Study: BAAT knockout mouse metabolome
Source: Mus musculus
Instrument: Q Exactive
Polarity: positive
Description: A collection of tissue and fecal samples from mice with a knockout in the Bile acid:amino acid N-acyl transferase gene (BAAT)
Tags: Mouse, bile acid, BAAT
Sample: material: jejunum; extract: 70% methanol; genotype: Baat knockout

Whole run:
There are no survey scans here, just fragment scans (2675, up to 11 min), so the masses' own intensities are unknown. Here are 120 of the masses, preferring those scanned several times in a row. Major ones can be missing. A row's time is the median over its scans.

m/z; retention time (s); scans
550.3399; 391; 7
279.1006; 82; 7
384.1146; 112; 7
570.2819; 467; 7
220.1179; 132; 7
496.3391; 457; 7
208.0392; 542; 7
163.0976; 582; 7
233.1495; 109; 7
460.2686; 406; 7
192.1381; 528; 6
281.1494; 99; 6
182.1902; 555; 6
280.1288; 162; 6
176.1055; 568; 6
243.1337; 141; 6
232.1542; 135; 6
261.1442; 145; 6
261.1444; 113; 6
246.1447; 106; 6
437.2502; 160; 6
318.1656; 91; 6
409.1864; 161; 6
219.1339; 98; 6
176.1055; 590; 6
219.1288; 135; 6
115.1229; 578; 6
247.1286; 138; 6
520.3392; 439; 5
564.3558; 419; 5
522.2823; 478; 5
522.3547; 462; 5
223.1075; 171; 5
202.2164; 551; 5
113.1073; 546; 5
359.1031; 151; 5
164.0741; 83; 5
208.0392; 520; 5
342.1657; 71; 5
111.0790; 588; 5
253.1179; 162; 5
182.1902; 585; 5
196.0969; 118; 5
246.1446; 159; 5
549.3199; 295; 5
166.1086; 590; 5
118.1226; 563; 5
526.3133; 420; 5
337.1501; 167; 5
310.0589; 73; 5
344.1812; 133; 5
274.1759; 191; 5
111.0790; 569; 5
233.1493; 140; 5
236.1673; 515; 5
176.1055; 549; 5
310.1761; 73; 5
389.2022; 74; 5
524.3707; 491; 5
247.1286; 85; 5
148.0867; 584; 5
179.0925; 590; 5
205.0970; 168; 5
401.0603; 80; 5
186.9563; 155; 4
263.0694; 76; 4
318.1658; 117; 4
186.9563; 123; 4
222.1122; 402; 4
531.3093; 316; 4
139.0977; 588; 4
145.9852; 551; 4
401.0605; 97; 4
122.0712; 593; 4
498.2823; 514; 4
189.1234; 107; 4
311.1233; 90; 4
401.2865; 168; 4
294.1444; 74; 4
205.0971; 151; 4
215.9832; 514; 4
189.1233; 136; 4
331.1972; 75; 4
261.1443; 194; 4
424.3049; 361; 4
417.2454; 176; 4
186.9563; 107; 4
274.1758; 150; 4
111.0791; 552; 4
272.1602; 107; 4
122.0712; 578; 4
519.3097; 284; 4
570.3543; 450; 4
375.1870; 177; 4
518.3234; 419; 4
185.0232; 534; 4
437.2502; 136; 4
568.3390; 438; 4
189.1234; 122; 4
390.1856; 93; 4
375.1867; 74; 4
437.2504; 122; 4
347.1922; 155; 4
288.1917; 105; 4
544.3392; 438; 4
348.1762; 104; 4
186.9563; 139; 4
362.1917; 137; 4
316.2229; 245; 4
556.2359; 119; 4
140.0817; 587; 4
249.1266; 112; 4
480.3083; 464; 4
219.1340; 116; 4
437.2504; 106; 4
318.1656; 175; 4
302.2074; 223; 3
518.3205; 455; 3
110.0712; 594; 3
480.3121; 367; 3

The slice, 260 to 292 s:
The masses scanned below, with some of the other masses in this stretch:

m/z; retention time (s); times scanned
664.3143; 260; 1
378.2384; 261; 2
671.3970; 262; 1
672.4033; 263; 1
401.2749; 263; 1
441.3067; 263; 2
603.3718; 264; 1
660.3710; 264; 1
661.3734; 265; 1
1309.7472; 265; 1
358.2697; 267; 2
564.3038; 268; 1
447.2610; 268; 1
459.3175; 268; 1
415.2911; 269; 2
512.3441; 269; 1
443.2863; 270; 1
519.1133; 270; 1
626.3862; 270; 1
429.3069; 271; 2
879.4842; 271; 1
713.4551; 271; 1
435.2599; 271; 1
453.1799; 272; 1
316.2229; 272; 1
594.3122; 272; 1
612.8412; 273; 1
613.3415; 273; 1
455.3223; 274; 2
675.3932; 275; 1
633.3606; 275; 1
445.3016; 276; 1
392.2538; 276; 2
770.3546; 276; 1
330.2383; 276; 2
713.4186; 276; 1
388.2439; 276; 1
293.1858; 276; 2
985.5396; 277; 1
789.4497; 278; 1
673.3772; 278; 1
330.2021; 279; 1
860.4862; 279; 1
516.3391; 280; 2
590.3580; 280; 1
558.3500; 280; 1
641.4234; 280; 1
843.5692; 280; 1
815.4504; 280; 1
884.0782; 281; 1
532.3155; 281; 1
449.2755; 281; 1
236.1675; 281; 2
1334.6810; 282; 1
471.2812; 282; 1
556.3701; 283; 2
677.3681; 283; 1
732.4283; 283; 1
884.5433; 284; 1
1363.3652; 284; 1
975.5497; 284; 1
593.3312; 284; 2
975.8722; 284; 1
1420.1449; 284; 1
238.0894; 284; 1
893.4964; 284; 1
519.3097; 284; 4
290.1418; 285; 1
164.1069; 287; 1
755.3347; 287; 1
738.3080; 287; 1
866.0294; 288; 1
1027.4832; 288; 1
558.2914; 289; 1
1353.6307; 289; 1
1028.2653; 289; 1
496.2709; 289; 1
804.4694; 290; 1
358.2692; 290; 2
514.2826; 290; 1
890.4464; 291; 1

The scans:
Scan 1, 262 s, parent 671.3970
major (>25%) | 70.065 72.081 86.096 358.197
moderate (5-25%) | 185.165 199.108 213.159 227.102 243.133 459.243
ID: C31H55N6O10+; most likely C31H54N6O10 as [M+H]+. No structure assigned.
Assigned peaks:
70.065 C4H8N+
72.081 C4H10N+
86.096 C5H12N+
185.165 C10H21N2O+
199.108 C9H15N2O3+
213.159 C11H21N2O2+
227.102 C10H15N2O4+
243.133 C11H19N2O4+
358.197 C16H28N3O6+
459.243 C20H35N4O8+

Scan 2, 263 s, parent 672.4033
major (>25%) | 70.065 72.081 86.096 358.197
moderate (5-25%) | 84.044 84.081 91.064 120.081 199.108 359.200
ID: Best ion formula, uncertain: C29H54N9O9+. This ion alone may not settle the call.
Assigned peaks:
70.065 C4H8N+
72.081 C4H10N+
84.044 C4H6NO+
84.081 C5H10N+
86.096 C5H12N+
120.081 C8H10N+
199.108 C9H15N2O3+

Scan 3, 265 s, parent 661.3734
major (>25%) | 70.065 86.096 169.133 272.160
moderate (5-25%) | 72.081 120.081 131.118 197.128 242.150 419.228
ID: C32H50N7O8+; most likely C32H49N7O8 as [M+H]+. No structure assigned. The selected precursor is its M+1 isotope peak.

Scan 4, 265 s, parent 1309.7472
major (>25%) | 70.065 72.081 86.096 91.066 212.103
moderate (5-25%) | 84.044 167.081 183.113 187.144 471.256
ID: Low-mass fragments fit 167.081 C8H11N2O2+, 86.096 C5H12N+, 84.044 C4H6NO+, 72.081 C4H10N+, 70.065 C4H8N+. Often a marker: 86.096 (leucine or isoleucine immonium), 84.044 (glutamate or glutamine fragment), 70.065 (proline immonium); isomers are possible. No confident formula. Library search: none.

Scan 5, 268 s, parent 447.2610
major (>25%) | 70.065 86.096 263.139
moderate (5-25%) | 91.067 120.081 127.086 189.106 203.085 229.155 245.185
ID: Best ion formula, uncertain: C20H39N4O5S+.
Assigned peaks:
70.065 C4H8N+
86.096 C5H12N+
120.081 C8H10N+
127.086 C6H11N2O+
189.106 C8H17N2OS+
229.155 C11H21N2O3+
245.185 C12H25N2O3+

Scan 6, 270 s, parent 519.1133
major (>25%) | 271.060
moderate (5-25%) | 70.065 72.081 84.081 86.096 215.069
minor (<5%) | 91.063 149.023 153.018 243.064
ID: Low-mass fragments fit 86.096 C5H12N+, 84.081 C5H10N+, 72.081 C4H10N+, 70.065 C4H8N+. No confident formula. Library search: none.

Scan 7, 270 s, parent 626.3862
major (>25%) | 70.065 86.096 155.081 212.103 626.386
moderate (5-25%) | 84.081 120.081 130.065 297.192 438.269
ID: Tentatively CCC(C)C(NC(=O)CNC(=O)C(CC(C)C)NC(=O)C1CCCN1)C(=O)NC(C(=O)NCC(=O)NCC(=O)O)C(C)CC or a related isomer (C29H51N7O8, [M+H]+). Likely class: Polypeptides.
Assigned peaks:
70.065 C4H8N+
84.081 C5H10N+
86.096 C5H12N+
120.081 C8H10N+
130.065 C9H8N+
155.081 C7H11N2O2+
212.103 C9H14N3O3+
297.192 C14H25N4O3+
438.269 C21H36N5O5+
626.386 C29H52N7O8+ precursor

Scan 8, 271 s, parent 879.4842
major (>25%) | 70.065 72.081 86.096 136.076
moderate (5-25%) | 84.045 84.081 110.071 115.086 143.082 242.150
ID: Best ion formula, uncertain: C41H67N8O13+.
Assigned peaks:
70.065 C4H8N+
72.081 C4H10N+
84.045 C4H6NO+
84.081 C5H10N+
86.096 C5H12N+
110.071 C5H8N3+
115.086 C5H11N2O+
136.076 C8H10NO+
143.082 C6H11N2O2+
242.150 C11H20N3O3+

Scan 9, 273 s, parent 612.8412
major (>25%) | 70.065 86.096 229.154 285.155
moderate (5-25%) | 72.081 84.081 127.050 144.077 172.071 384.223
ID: Low-mass fragments fit 172.071 C6H10N3O3+, 144.077 C5H10N3O2+, 127.050 C5H7N2O2+, 86.096 C5H12N+, 84.081 C5H10N+, 72.081 C4H10N+, 70.065 C4H8N+. Often a marker: 86.096 (leucine or isoleucine immonium), 70.065 (proline immonium); isomers are possible. No confident formula. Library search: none.

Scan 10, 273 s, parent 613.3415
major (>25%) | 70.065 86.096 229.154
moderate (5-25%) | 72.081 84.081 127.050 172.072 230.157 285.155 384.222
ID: Low-mass fragments fit 172.072 C6H10N3O3+, 127.050 C5H7N2O2+, 86.096 C5H12N+, 84.081 C5H10N+, 72.081 C4H10N+, 70.065 C4H8N+. Often a marker: 86.096 (leucine or isoleucine immonium), 84.081 (lysine or pipecolate immonium), 70.065 (proline immonium); isomers are possible. Ranked ion formulas (unconfirmed): C33H49N4O5S+, score 0.11. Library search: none.

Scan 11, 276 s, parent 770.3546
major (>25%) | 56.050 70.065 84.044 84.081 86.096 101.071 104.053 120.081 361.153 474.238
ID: Low-mass fragments fit 120.081 C8H10N+, 101.071 C4H9N2O+, 86.096 C5H12N+, 84.081 C5H10N+, 84.044 C4H6NO+, 70.065 C4H8N+, 56.050 C3H6N+. Often a marker: 120.081 (phenylalanine immonium), 86.096 (leucine or isoleucine immonium), 84.081 (lysine or pipecolate immonium); isomers are possible. No confident formula. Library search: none.

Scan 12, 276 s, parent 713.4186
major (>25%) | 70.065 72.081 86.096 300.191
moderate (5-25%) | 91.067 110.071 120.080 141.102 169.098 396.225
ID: Best ion formula, uncertain: C32H57N8O10+. This ion alone may not settle the call.
Assigned peaks:
70.065 C4H8N+
72.081 C4H10N+
86.096 C5H12N+
110.071 C5H8N3+
120.080 C8H10N+
141.102 C7H13N2O+
169.098 C8H13N2O2+
300.191 C14H26N3O4+
396.225 C18H30N5O5+

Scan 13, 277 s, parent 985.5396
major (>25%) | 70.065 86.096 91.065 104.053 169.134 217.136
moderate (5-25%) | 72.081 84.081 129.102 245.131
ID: Low-mass fragments fit 169.134 C9H17N2O+, 129.102 C6H13N2O+, 86.096 C5H12N+, 84.081 C5H10N+, 72.081 C4H10N+, 70.065 C4H8N+. Often a marker: 86.096 (leucine or isoleucine immonium), 84.081 (lysine or pipecolate immonium), 70.065 (proline immonium); isomers are possible. No confident formula. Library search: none.

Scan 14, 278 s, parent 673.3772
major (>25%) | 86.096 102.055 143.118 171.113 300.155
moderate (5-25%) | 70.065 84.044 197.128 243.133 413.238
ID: Best ion formula, uncertain: C30H53N6O11+.
Assigned peaks:
70.065 C4H8N+
84.044 C4H6NO+
86.096 C5H12N+
102.055 C4H8NO2+
143.118 C7H15N2O+
171.113 C8H15N2O2+
197.128 C10H17N2O2+
243.133 C11H19N2O4+
300.155 C13H22N3O5+

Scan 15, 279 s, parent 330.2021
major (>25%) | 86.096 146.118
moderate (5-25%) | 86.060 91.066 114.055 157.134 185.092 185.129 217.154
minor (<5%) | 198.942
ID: Best ion formula, uncertain: C15H28N3O5+.
Assigned peaks:
86.060 C4H8NO+
86.096 C5H12N+
114.055 C5H8NO2+
146.118 C7H16NO2+
157.134 C8H17N2O+
185.092 C8H13N2O3+
185.129 C9H17N2O2+
217.154 C10H21N2O3+

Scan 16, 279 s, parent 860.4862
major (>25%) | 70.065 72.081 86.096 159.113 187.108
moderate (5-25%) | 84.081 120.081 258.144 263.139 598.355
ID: Low-mass fragments fit 159.113 C7H15N2O2+, 120.081 C8H10N+, 86.096 C5H12N+, 84.081 C5H10N+, 72.081 C4H10N+, 70.065 C4H8N+. Often a marker: 120.081 (phenylalanine immonium), 86.096 (leucine or isoleucine immonium), 84.081 (lysine or pipecolate immonium); isomers are possible. No confident formula. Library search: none.

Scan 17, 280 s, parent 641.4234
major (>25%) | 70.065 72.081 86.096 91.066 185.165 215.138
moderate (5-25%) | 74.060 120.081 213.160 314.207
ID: Low-mass fragments fit 120.081 C8H10N+, 86.096 C5H12N+, 74.060 C3H8NO+, 72.081 C4H10N+, 70.065 C4H8N+. Often a marker: 86.096 (leucine or isoleucine immonium), 70.065 (proline immonium); isomers are possible. No confident formula. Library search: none.

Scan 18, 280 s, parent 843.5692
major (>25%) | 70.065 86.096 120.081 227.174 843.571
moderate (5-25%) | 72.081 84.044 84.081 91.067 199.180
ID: C44H75N8O8+; most likely C44H74N8O8 as [M+H]+. No structure assigned.
Assigned peaks:
70.065 C4H8N+
72.081 C4H10N+
84.044 C4H6NO+
84.081 C5H10N+
86.096 C5H12N+
120.081 C8H10N+
199.180 C11H23N2O+
227.174 C12H23N2O2+
843.571 C44H75N8O8+ precursor

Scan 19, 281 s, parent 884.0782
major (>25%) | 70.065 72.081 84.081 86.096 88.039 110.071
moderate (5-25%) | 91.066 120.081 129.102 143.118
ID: Low-mass fragments fit 143.118 C7H15N2O+, 129.102 C6H13N2O+, 120.081 C8H10N+, 110.071 C5H8N3+, 88.039 C3H6NO2+, 86.096 C5H12N+, 84.081 C5H10N+, 72.081 C4H10N+, 70.065 C4H8N+. Often a marker: 110.071 (histidine immonium), 86.096 (leucine or isoleucine immonium), 84.081 (lysine or pipecolate immonium); isomers are possible. No confident formula. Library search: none.

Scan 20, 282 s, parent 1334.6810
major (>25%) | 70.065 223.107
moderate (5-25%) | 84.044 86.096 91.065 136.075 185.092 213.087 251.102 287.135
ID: Low-mass fragments fit 136.075 C8H10NO+, 86.096 C5H12N+, 84.044 C4H6NO+, 70.065 C4H8N+. Often a marker: 136.075 (tyrosine immonium), 86.096 (leucine or isoleucine immonium), 70.065 (proline immonium); isomers are possible. No confident formula. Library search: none.

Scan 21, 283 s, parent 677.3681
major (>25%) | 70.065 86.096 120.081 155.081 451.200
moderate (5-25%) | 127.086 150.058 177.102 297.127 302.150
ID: Best ion formula, uncertain: C33H53N6O7S+.
Assigned peaks:
70.065 C4H8N+
86.096 C5H12N+
120.081 C8H10N+
127.086 C6H11N2O+
150.058 C5H12NO2S+
155.081 C7H11N2O2+
177.102 C10H13N2O+
451.200 C21H31N4O5S+

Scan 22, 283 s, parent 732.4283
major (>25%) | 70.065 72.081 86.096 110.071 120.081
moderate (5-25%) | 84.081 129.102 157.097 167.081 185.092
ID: Best ion formula, uncertain: C36H58N7O9+. This ion alone may not settle the call.
Assigned peaks:
70.065 C4H8N+
72.081 C4H10N+
84.081 C5H10N+
86.096 C5H12N+
110.071 C5H8N3+
120.081 C8H10N+
129.102 C6H13N2O+
157.097 C7H13N2O2+
167.081 C8H11N2O2+
185.092 C8H13N2O3+

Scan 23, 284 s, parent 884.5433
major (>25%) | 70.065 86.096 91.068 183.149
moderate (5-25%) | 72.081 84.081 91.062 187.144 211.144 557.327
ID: Best ion formula, uncertain: C41H74N9O12+.
Assigned peaks:
70.065 C4H8N+
72.081 C4H10N+
84.081 C5H10N+
86.096 C5H12N+
183.149 C10H19N2O+
187.144 C9H19N2O2+
211.144 C11H19N2O2+

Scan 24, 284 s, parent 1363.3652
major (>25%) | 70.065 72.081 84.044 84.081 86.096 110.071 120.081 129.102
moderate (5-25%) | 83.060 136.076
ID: Low-mass fragments fit 136.076 C8H10NO+, 129.102 C6H13N2O+, 120.081 C8H10N+, 110.071 C5H8N3+, 86.096 C5H12N+, 84.081 C5H10N+, 84.044 C4H6NO+, 83.060 C4H7N2+, 72.081 C4H10N+, 70.065 C4H8N+. Often a marker: 136.076 (tyrosine immonium), 120.081 (phenylalanine immonium), 110.071 (histidine immonium); isomers are possible. No confident formula. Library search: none.

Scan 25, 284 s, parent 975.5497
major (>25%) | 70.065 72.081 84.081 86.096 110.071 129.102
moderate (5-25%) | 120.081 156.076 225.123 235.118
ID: Low-mass fragments fit 156.076 C6H10N3O2+, 129.102 C6H13N2O+, 120.081 C8H10N+, 110.071 C5H8N3+, 86.096 C5H12N+, 84.081 C5H10N+, 72.081 C4H10N+, 70.065 C4H8N+. Often a marker: 110.071 (histidine immonium), 86.096 (leucine or isoleucine immonium), 84.081 (lysine or pipecolate immonium); isomers are possible. No confident formula. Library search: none.

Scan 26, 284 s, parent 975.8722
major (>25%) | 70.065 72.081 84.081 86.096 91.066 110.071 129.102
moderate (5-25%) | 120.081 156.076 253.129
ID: Low-mass fragments fit 156.076 C6H10N3O2+, 129.102 C6H13N2O+, 120.081 C8H10N+, 110.071 C5H8N3+, 86.096 C5H12N+, 84.081 C5H10N+, 72.081 C4H10N+, 70.065 C4H8N+. Often a marker: 110.071 (histidine immonium), 86.096 (leucine or isoleucine immonium), 84.081 (lysine or pipecolate immonium); isomers are possible. No confident formula. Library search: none.

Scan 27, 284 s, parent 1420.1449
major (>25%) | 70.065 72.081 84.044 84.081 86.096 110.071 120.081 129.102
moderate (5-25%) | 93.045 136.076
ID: Low-mass fragments fit 136.076 C8H10NO+, 129.102 C6H13N2O+, 120.081 C8H10N+, 110.071 C5H8N3+, 93.045 C5H5N2+, 86.096 C5H12N+, 84.081 C5H10N+, 84.044 C4H6NO+, 72.081 C4H10N+, 70.065 C4H8N+. Often a marker: 136.076 (tyrosine immonium), 120.081 (phenylalanine immonium), 110.071 (histidine immonium); isomers are possible. No confident formula. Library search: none.

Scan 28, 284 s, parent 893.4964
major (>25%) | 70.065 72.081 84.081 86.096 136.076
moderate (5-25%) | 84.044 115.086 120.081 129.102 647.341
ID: Low-mass fragments fit 136.076 C8H10NO+, 129.102 C6H13N2O+, 120.081 C8H10N+, 115.086 C5H11N2O+, 86.096 C5H12N+, 84.081 C5H10N+, 84.044 C4H6NO+, 72.081 C4H10N+, 70.065 C4H8N+. Often a marker: 136.076 (tyrosine immonium), 86.096 (leucine or isoleucine immonium), 84.081 (lysine or pipecolate immonium); isomers are possible. No confident formula. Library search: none.

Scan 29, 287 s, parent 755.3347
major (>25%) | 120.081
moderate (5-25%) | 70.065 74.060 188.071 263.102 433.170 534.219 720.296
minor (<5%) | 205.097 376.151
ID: Best ion formula, uncertain: C35H47N8O11+. This ion alone may not settle the call.
Assigned peaks:
70.065 C4H8N+
74.060 C3H8NO+
120.081 C8H10N+
188.071 C11H10NO2+
205.097 C11H13N2O2+
263.102 C13H15N2O4+
534.219 C24H32N5O9+
720.296 C35H42N7O10+

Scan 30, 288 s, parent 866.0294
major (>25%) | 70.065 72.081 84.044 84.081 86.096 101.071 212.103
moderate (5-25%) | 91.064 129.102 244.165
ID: Low-mass fragments fit 129.102 C6H13N2O+, 101.071 C4H9N2O+, 86.096 C5H12N+, 84.081 C5H10N+, 84.044 C4H6NO+, 72.081 C4H10N+, 70.065 C4H8N+. Often a marker: 86.096 (leucine or isoleucine immonium), 84.081 (lysine or pipecolate immonium), 84.044 (glutamate or glutamine fragment); isomers are possible. No confident formula. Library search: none.

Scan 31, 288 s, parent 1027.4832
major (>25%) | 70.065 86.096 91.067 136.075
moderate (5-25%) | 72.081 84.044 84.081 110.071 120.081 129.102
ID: Low-mass fragments fit 136.075 C8H10NO+, 129.102 C6H13N2O+, 120.081 C8H10N+, 110.071 C5H8N3+, 86.096 C5H12N+, 84.081 C5H10N+, 84.044 C4H6NO+, 72.081 C4H10N+, 70.065 C4H8N+. Often a marker: 136.075 (tyrosine immonium), 120.081 (phenylalanine immonium), 110.071 (histidine immonium); isomers are possible. No confident formula. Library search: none.

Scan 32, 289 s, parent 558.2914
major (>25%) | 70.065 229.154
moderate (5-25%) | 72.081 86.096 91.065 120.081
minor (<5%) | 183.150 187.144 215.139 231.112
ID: C28H40N5O7+; most likely C28H39N5O7 as [M+H]+. No structure assigned.
Chance of each structure for C28H39N5O7 [M+H]+:
CCC(C)C(NC(=O)C1CCCN1C(=O)C(C)NC(=O)C(Cc1ccccc1)NC(=O)C1CCC(=O)N1)C(=O)O (in silico) (12%)
CC(C)CC(NC(=O)C1CCCN1C(=O)C(C)NC(=O)C(Cc1ccccc1)NC(=O)C1CCC(=O)N1)C(=O)O (in silico) (5%)
not listed (83%)
Assigned peaks:
70.065 C4H8N+
72.081 C4H10N+
86.096 C5H12N+
120.081 C8H10N+
187.144 C9H19N2O2+
229.154 C11H21N2O3+

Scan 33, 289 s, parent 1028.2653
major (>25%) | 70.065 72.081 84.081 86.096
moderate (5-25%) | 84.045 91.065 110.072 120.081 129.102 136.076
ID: Low-mass fragments fit 136.076 C8H10NO+, 129.102 C6H13N2O+, 120.081 C8H10N+, 86.096 C5H12N+, 84.081 C5H10N+, 84.045 C4H6NO+, 72.081 C4H10N+, 70.065 C4H8N+. Often a marker: 136.076 (tyrosine immonium), 86.096 (leucine or isoleucine immonium), 84.081 (lysine or pipecolate immonium); isomers are possible. No confident formula. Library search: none.

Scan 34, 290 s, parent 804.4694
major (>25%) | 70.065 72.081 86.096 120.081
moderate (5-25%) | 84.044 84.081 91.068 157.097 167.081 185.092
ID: Low-mass fragments fit 157.097 C7H13N2O2+, 120.081 C8H10N+, 86.096 C5H12N+, 84.081 C5H10N+, 84.044 C4H6NO+, 72.081 C4H10N+, 70.065 C4H8N+. Often a marker: 120.081 (phenylalanine immonium), 86.096 (leucine or isoleucine immonium), 70.065 (proline immonium); isomers are possible. No confident formula. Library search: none.

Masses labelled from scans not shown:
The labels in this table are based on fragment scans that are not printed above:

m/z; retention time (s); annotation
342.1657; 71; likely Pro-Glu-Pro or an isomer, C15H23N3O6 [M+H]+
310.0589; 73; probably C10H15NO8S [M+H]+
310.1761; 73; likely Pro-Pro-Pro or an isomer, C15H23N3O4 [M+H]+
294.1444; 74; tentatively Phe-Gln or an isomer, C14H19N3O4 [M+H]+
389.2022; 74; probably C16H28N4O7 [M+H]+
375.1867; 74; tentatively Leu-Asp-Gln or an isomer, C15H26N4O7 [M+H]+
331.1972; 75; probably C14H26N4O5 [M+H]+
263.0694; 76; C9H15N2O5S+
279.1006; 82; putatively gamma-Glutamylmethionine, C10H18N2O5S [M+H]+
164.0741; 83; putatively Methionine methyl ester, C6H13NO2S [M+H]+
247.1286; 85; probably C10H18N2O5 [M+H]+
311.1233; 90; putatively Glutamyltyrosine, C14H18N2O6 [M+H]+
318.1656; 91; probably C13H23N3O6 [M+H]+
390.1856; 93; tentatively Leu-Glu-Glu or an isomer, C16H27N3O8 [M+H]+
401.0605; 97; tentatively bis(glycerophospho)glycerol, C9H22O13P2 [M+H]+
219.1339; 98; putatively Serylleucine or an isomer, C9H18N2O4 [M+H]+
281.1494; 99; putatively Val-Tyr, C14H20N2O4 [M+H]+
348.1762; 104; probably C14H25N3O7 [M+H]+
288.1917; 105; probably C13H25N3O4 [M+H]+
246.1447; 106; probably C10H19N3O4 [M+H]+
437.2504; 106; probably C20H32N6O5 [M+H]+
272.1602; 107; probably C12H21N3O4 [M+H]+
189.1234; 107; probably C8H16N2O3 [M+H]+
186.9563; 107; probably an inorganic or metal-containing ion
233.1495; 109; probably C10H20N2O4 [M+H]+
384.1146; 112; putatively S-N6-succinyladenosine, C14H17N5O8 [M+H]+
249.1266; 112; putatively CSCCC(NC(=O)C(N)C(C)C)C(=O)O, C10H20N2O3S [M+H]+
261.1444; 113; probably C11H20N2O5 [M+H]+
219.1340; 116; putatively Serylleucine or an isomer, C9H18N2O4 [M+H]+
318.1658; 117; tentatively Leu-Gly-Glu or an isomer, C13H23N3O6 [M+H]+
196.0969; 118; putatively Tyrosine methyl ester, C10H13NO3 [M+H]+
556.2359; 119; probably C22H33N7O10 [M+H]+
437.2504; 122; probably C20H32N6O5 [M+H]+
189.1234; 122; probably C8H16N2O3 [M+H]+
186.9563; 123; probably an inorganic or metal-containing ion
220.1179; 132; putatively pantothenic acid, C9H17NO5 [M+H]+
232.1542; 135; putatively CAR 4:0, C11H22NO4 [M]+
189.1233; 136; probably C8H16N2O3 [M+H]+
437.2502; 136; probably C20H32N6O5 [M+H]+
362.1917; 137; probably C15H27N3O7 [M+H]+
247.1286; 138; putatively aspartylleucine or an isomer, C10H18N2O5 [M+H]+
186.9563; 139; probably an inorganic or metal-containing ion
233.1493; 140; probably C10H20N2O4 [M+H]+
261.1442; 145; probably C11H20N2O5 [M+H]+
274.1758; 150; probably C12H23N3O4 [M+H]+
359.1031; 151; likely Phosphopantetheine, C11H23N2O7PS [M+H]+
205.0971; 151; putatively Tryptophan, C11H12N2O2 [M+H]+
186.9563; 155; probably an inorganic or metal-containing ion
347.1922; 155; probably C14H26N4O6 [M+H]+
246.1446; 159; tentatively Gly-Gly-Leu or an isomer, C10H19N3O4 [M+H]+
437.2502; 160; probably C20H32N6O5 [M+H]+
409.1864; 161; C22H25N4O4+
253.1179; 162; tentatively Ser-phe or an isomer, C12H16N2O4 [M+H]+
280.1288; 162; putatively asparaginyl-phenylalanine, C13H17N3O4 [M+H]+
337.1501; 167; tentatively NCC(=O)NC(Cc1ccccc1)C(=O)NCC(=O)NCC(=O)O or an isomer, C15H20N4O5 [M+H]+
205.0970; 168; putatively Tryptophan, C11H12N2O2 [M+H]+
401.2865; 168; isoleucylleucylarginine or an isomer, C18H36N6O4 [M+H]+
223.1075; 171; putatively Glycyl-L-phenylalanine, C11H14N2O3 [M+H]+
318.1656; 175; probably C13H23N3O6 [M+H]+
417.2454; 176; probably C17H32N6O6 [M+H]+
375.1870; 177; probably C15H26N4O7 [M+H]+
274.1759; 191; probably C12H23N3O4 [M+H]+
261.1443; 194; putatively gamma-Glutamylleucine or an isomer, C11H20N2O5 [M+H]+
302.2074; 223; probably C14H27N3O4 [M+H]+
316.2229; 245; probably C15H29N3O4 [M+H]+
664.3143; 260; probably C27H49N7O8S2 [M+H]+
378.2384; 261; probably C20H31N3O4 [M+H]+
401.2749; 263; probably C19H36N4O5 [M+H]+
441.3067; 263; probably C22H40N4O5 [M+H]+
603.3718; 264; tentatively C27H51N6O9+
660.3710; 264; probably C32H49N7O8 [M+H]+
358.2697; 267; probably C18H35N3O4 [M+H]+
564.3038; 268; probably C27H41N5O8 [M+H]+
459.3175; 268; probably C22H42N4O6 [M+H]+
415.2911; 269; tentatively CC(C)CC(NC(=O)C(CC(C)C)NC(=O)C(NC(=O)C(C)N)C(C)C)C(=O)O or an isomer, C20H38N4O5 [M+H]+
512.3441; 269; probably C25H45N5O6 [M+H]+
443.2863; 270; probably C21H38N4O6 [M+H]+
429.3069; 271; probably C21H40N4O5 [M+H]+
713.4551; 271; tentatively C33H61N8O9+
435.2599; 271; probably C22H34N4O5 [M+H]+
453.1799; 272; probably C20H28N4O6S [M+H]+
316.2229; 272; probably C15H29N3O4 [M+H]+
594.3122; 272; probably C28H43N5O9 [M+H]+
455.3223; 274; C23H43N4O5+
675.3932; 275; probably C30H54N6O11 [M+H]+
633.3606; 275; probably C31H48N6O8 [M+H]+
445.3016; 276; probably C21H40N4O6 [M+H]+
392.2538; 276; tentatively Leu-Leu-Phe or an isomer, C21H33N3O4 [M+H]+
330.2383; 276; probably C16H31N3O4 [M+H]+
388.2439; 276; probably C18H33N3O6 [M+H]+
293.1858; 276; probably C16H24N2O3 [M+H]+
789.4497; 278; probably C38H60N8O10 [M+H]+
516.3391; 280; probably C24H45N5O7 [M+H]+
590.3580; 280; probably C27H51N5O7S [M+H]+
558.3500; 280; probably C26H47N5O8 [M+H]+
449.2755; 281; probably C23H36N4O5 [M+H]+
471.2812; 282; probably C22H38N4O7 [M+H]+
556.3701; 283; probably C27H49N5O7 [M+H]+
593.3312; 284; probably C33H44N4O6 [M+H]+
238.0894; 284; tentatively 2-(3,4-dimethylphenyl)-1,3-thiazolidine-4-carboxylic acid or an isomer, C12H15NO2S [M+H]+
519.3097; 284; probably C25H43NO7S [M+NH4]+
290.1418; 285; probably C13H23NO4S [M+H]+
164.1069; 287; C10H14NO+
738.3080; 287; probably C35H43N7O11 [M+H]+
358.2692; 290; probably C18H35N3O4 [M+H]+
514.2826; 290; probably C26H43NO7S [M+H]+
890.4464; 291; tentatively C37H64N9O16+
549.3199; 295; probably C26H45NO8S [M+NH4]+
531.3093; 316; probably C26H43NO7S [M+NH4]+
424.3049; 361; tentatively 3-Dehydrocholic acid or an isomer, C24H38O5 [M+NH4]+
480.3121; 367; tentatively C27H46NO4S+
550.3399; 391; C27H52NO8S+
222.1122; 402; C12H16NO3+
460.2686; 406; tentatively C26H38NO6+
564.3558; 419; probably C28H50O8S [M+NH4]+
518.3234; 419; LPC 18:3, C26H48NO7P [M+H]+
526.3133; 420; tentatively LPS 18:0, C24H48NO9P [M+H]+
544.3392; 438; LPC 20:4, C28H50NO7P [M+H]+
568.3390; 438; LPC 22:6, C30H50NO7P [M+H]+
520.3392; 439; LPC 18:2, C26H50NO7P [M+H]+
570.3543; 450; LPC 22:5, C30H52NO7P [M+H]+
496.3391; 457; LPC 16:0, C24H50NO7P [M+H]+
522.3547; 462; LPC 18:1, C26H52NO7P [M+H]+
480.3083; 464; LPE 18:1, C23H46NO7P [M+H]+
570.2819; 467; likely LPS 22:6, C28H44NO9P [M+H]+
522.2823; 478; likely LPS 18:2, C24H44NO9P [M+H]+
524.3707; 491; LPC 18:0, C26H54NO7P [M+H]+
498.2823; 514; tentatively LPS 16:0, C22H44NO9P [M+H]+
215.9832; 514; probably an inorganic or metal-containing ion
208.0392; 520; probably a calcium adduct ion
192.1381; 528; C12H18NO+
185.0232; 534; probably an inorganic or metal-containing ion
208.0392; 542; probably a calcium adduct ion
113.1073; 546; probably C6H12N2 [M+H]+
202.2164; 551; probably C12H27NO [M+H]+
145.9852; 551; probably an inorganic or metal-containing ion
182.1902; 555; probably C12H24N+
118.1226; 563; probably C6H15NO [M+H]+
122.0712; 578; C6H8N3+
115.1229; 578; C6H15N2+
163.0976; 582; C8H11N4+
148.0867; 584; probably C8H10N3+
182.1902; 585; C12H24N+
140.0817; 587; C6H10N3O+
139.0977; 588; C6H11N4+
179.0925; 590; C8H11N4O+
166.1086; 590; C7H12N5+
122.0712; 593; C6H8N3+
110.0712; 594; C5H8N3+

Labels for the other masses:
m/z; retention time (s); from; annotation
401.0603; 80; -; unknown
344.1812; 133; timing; probably [M+H-H2O]+ of the molecule that gives 362.1917 (C15H27N3O7)
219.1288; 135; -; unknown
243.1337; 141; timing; probably [M+H-H2O]+ of the molecule that gives 261.1442 (C11H20N2O5)
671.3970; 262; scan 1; probably C31H54N6O10 [M+H]+
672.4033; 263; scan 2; tentatively C29H54N9O9+
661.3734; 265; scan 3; perhaps an isotope peak of C32H50N7O8+
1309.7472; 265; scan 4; unknown
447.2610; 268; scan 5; tentatively C20H39N4O5S+
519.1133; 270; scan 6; unknown
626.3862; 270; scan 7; tentatively CCC(C)C(NC(=O)CNC(=O)C(CC(C)C)NC(=O)C1CCCN1)C(=O)NC(C(=O)NCC(=O)NCC(=O)O)C(C)CC or an isomer, C29H51N7O8 [M+H]+
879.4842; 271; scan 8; tentatively C41H67N8O13+
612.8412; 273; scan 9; unknown
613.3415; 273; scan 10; unknown
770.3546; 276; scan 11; unknown
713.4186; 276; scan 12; tentatively C32H57N8O10+
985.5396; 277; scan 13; unknown
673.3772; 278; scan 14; tentatively C30H53N6O11+
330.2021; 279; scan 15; tentatively C15H28N3O5+
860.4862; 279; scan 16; unknown
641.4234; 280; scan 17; unknown
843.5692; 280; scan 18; probably C44H74N8O8 [M+H]+
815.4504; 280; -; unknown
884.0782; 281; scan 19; unknown
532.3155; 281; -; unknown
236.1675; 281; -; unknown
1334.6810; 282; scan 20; unknown
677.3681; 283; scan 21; tentatively C33H53N6O7S+
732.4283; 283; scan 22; tentatively C36H58N7O9+
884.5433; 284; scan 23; tentatively C41H74N9O12+
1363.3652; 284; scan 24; unknown
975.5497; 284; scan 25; unknown
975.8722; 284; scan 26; unknown
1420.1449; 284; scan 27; unknown
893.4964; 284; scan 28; unknown
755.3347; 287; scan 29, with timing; probably [M+NH4]+ of the molecule that gives 738.3080 (C35H43N7O11)
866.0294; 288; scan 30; unknown
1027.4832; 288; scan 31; unknown
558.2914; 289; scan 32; probably C28H39N5O7 [M+H]+
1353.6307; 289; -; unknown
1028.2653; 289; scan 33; unknown
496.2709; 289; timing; probably [M+H-H2O]+ of the molecule that gives 514.2826 (C26H43NO7S)
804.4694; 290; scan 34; unknown
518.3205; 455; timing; probably [M+Na]+ of the molecule that gives 496.3391 (LPC 16:0)
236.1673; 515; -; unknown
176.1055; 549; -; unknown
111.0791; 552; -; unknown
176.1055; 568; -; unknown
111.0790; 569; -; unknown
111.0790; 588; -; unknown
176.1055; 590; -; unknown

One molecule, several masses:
- At 137 s, 2 masses probably come from one molecule, C15H27N3O7: 362.1917 [M+H]+ and 344.1812 [M+H-H2O]+.
- At 145 s, 2 masses probably come from one molecule, C11H20N2O5: 261.1442 [M+H]+ and 243.1337 [M+H-H2O]+.
- At 287 s, 2 masses probably come from one molecule, C35H43N7O11: 738.3080 [M+H]+ and 755.3347 [M+NH4]+.
- At 290 s, 2 masses probably come from one molecule, C26H43NO7S: 514.2826 [M+H]+ and 496.2709 [M+H-H2O]+.
- At 457 s, 2 masses probably come from one molecule, LPC 16:0 (C24H50NO7P): 496.3391 [M+H]+ and 518.3205 [M+Na]+.